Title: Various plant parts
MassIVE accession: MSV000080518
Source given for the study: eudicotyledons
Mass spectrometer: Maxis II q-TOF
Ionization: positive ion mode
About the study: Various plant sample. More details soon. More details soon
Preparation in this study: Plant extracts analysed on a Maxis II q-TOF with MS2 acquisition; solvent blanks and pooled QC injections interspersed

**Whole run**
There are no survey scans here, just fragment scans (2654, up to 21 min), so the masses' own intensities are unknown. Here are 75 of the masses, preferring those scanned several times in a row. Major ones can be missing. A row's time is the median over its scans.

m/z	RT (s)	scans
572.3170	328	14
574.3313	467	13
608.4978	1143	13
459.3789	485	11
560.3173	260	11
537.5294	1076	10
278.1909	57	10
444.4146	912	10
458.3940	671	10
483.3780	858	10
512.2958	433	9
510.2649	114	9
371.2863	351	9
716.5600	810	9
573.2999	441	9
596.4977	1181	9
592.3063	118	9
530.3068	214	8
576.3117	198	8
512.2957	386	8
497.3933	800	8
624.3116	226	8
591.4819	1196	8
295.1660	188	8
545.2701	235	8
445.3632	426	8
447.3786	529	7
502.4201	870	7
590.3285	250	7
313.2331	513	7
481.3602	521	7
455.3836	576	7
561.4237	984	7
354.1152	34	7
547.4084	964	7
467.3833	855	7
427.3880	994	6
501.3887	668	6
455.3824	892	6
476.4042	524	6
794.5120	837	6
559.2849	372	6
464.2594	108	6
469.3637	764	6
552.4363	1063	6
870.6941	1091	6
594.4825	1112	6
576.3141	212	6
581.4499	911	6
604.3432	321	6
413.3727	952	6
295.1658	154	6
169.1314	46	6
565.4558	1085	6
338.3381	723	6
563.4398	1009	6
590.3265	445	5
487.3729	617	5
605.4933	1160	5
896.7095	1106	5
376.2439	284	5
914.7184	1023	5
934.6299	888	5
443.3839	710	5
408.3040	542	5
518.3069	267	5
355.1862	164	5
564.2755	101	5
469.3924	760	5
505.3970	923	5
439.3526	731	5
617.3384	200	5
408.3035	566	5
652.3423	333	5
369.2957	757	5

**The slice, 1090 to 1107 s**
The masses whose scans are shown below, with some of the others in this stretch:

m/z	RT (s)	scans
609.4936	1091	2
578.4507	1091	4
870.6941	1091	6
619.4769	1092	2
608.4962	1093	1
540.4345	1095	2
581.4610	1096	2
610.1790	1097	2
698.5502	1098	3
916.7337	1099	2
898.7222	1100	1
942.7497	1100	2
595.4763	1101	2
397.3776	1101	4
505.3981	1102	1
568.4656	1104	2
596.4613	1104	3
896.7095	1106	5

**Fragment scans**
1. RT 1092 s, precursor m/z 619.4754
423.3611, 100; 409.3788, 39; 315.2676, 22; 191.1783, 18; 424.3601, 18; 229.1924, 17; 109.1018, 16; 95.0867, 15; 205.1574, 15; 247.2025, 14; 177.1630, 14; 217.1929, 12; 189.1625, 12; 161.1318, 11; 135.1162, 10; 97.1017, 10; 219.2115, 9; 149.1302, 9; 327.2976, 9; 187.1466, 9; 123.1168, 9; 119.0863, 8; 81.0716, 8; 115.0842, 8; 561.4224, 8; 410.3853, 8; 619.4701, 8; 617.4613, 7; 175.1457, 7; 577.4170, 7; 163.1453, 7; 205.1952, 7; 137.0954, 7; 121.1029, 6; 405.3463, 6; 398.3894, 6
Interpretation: Best ion formula, uncertain: C39H64NaO4+. Another ion of the same compound would help confirm this. Confidence 0.54.
Peak assignments: 619.4701: precursor; 577.4170: C36H58NaO4+; 219.2115: C16H27+; 205.1952: C15H25+; 137.0954: C9H13O+; 119.0863: C9H11+; 109.1018: C8H13+; 97.1017: C7H13+; 95.0867: C7H11+

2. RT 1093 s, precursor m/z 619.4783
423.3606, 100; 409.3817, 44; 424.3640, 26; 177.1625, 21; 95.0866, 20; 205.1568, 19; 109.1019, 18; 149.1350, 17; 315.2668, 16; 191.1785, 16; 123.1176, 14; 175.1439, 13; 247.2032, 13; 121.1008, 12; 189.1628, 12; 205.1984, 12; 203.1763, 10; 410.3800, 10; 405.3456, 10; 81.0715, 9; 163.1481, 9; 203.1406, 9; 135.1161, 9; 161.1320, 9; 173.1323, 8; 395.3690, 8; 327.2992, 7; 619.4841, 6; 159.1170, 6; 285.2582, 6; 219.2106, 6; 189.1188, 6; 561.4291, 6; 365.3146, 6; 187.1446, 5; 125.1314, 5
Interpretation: Low-mass fragments fit 125.1314 C9H17+, 109.1019 C8H13+, 95.0866 C7H11+, 81.0715 C6H9+.

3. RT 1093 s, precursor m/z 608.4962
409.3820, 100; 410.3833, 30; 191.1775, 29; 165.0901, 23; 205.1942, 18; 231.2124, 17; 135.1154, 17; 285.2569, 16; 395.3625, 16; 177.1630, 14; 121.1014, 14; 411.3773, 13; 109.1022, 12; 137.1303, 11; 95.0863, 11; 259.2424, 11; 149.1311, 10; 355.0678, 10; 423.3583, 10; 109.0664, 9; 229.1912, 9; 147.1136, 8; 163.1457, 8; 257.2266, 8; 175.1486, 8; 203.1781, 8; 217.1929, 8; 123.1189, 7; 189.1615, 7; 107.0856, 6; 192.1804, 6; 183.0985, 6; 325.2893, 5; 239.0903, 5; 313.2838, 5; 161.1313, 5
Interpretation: Likely formula C40H62O3 ([M+NH4]+, ion C40H66NO3+). Confidence 0.80. Likely class: Prenol lipids.
Peak assignments: 423.3583: C30H47O+; 409.3820: C30H49+; 395.3625: C29H47+; 325.2893: C24H37+; 285.2569: C21H33+; 259.2424: C19H31+; 257.2266: C19H29+; 231.2124: C17H27+; 217.1929: C16H25+; 205.1942: C15H25+; 203.1781: C15H23+; 189.1615: C14H21+; 177.1630: C13H21+; 165.0901: C10H13O2+; 137.1303: C10H17+; 109.1022: C8H13+; 109.0664: C7H9O+; 107.0856: C8H11+; 95.0863: C7H11+

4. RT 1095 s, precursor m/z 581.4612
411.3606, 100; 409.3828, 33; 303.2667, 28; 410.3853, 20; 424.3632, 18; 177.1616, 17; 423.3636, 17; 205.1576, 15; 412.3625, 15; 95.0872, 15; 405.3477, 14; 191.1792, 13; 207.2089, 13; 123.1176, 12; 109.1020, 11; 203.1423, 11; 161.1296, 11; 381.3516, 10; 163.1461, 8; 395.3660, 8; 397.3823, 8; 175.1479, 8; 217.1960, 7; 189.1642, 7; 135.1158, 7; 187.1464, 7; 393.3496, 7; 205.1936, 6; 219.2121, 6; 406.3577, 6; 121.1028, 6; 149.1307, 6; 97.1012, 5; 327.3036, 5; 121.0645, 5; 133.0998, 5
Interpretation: Low-mass fragments fit 109.1020 C8H13+, 97.1012 C7H13+, 95.0872 C7H11+.

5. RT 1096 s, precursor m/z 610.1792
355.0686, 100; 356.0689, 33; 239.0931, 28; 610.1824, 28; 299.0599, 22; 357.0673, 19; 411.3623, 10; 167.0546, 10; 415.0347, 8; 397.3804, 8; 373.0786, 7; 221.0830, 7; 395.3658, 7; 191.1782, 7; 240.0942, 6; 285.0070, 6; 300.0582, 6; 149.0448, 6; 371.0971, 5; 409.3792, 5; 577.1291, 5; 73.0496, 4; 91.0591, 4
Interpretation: Likely siloxane background ion. Confidence 0.95.

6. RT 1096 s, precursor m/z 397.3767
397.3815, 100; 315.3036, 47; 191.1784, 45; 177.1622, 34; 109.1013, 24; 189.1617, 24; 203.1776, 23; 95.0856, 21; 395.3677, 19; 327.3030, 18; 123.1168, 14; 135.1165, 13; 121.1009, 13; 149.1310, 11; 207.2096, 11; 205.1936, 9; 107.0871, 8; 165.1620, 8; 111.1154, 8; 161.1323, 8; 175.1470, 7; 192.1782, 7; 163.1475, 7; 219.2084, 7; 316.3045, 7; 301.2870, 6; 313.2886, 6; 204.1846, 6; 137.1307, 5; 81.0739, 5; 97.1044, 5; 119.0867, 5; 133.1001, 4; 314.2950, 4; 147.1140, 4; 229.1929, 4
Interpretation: Ranked ion formulas (unconfirmed): C24H49N2O2+, score 0.16. Low-mass fragments fit 111.1154 C8H15+, 107.0871 C8H11+.

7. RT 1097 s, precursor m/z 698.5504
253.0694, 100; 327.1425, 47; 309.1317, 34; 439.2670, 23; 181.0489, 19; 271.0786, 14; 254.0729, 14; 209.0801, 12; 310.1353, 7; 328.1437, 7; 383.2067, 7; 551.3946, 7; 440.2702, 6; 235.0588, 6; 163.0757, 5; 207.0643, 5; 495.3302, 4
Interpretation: Best ion formula, uncertain: C40H76NO8+. This scan alone may not settle the call. Confidence 0.65.
Peak assignments: 383.2067: C20H31O7+; 327.1425: C16H23O7+; 309.1317: C16H21O6+; 271.0786: C12H15O7+; 253.0694: C12H13O6+; 235.0588: C12H11O5+; 209.0801: C11H13O4+; 207.0643: C11H11O4+; 181.0489: C9H9O4+; 163.0757: C10H11O2+

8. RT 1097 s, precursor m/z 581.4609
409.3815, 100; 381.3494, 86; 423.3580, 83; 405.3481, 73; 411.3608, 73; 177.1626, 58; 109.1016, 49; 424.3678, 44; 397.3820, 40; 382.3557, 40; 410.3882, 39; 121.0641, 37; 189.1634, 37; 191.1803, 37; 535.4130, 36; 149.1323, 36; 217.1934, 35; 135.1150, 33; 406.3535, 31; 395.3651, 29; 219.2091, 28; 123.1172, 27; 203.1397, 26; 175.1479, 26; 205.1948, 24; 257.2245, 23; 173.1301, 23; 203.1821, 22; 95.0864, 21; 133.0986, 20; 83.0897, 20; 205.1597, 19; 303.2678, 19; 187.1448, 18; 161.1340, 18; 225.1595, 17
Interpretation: Best ion formula, uncertain: C36H62NaO4+. Another ion of the same compound would help confirm this. Confidence 0.60.
Peak assignments: 535.4130: C34H56NaO3+; 205.1948: C15H25+; 205.1597: C14H21O+; 203.1397: C12H20NaO+; 189.1634: C14H21+; 121.0641: C8H9O+; 109.1016: C8H13+; 95.0864: C7H11+

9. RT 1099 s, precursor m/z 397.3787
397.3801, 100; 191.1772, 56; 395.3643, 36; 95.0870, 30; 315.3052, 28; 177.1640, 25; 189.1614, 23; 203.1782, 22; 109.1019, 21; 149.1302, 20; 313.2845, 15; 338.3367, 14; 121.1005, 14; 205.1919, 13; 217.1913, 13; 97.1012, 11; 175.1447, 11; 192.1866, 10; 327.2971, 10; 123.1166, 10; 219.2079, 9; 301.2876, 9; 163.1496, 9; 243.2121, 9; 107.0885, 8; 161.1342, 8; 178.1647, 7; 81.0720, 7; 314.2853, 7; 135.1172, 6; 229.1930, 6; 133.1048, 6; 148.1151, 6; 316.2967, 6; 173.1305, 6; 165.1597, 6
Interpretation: Ion formula C29H49+; adduct and structure open. Confidence 0.97.
Peak assignments: 397.3801: precursor; 315.3052: C23H39+; 301.2876: C22H37+; 243.2121: C18H27+; 229.1930: C17H25+; 219.2079: C16H27+; 203.1782: C15H23+; 189.1614: C14H21+; 177.1640: C13H21+; 173.1305: C13H17+; 109.1019: C8H13+; 97.1012: C7H13+; 95.0870: C7H11+

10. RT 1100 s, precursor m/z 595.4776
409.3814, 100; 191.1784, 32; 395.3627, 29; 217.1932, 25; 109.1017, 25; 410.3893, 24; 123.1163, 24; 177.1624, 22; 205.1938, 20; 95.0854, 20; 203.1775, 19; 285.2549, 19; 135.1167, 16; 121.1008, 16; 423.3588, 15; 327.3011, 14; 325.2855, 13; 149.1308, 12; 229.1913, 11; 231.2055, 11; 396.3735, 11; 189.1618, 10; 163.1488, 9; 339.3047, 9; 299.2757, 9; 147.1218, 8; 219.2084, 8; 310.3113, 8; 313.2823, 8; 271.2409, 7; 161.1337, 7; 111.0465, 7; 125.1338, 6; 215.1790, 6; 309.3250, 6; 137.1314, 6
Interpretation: Best ion formula, uncertain: C39H63O4+. Another ion of the same compound would help confirm this. Confidence 0.69.
Peak assignments: 423.3588: C30H47O+; 409.3814: C30H49+; 395.3627: C29H47+; 339.3047: C25H39+; 327.3011: C24H39+; 325.2855: C24H37+; 299.2757: C22H35+; 285.2549: C21H33+; 271.2409: C20H31+; 219.2084: C16H27+; 217.1932: C16H25+; 215.1790: C16H23+; 205.1938: C15H25+; 203.1775: C15H23+; 189.1618: C14H21+; 177.1624: C13H21+; 137.1314: C10H17+; 125.1338: C9H17+; 109.1017: C8H13+; 95.0854: C7H11+

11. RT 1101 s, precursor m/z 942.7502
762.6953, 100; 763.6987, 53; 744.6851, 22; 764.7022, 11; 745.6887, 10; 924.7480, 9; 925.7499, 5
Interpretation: A weak lead: HexCer 48:2;O5, C54H103NO11, [M+H]+. Confidence 0.72.
Peak assignments: 924.7480: C54H102NO10+; 763.6987: C52H91O3+; 762.6953: C48H92NO5+; 744.6851: C48H90NO4+

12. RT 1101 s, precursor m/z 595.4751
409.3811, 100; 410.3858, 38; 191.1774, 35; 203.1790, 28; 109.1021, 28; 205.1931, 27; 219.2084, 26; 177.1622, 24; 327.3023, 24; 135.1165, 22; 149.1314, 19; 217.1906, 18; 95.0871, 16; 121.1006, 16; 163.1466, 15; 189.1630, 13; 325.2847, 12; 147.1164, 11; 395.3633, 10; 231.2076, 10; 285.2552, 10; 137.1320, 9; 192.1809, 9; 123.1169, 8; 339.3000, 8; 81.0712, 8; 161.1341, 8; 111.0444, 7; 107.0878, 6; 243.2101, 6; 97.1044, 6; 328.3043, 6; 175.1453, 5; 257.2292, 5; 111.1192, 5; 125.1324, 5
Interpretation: Ranked ion formulas (unconfirmed): C39H63O4+, score 0.30. Low-mass fragments fit 109.1021 C8H13+, 95.0871 C7H11+, 81.0712 C6H9+.

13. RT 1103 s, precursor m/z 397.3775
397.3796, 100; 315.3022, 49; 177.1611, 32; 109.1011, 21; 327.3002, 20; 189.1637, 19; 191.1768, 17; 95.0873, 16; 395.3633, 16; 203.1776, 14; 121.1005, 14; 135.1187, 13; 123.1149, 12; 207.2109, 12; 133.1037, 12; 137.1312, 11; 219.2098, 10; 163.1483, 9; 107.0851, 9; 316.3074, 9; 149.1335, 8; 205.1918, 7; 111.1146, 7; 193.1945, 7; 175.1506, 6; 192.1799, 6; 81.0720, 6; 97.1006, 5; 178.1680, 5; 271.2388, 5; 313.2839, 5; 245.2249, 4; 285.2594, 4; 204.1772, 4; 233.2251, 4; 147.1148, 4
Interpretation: Ion formula C29H49+; adduct and structure open. Confidence 0.97.
Peak assignments: 397.3796: precursor; 327.3002: C24H39+; 315.3022: C23H39+; 285.2594: C21H33+; 271.2388: C20H31+; 245.2249: C18H29+; 233.2251: C17H29+; 219.2098: C16H27+; 207.2109: C15H27+; 203.1776: C15H23+; 193.1945: C14H25+; 189.1637: C14H21+; 147.1148: C11H15+; 137.1312: C10H17+; 109.1011: C8H13+; 107.0851: C8H11+; 97.1006: C7H13+

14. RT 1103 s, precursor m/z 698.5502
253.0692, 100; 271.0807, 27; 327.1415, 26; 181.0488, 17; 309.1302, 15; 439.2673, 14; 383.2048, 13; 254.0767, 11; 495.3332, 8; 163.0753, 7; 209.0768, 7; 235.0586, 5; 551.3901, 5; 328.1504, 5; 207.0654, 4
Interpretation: Best ion formula, uncertain: C40H76NO8+. This scan alone may not settle the call. Confidence 0.70.
Peak assignments: 383.2048: C20H31O7+; 327.1415: C16H23O7+; 271.0807: C12H15O7+; 253.0692: C12H13O6+; 235.0586: C12H11O5+; 207.0654: C11H11O4+; 181.0488: C9H9O4+; 163.0753: C10H11O2+

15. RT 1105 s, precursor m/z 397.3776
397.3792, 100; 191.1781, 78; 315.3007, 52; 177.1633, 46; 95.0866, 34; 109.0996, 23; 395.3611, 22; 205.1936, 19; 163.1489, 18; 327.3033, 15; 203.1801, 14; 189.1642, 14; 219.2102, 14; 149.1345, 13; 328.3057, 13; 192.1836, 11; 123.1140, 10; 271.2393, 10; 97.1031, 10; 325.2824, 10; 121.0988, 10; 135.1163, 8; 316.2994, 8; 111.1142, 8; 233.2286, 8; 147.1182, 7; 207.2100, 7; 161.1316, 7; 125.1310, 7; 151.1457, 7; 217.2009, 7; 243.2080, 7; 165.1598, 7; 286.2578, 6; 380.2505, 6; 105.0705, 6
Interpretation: Ion formula C29H49+; adduct and structure open. Confidence 0.97.
Peak assignments: 397.3792: precursor; 327.3033: C24H39+; 315.3007: C23H39+; 271.2393: C20H31+; 243.2080: C18H27+; 233.2286: C17H29+; 219.2102: C16H27+; 207.2100: C15H27+; 205.1936: C15H25+; 203.1801: C15H23+; 189.1642: C14H21+; 177.1633: C13H21+; 147.1182: C11H15+; 125.1310: C9H17+; 109.0996: C8H13+; 105.0705: C8H9+; 95.0866: C7H11+

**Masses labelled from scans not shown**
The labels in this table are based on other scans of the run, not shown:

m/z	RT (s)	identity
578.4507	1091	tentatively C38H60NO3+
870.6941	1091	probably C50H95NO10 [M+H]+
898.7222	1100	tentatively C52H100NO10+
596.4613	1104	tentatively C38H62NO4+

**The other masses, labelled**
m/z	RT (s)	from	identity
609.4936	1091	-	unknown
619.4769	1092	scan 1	tentatively C39H64NaO4+
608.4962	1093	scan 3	probably C40H62O3 [M+NH4]+
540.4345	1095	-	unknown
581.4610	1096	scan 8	tentatively C36H62NaO4+
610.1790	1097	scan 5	probably a siloxane background ion
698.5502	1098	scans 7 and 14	tentatively C40H76NO8+
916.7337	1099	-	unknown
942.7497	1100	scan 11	tentatively HexCer 48:2;O5, C54H103NO11 [M+H]+
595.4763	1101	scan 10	tentatively C39H63O4+
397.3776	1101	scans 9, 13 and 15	C29H49+
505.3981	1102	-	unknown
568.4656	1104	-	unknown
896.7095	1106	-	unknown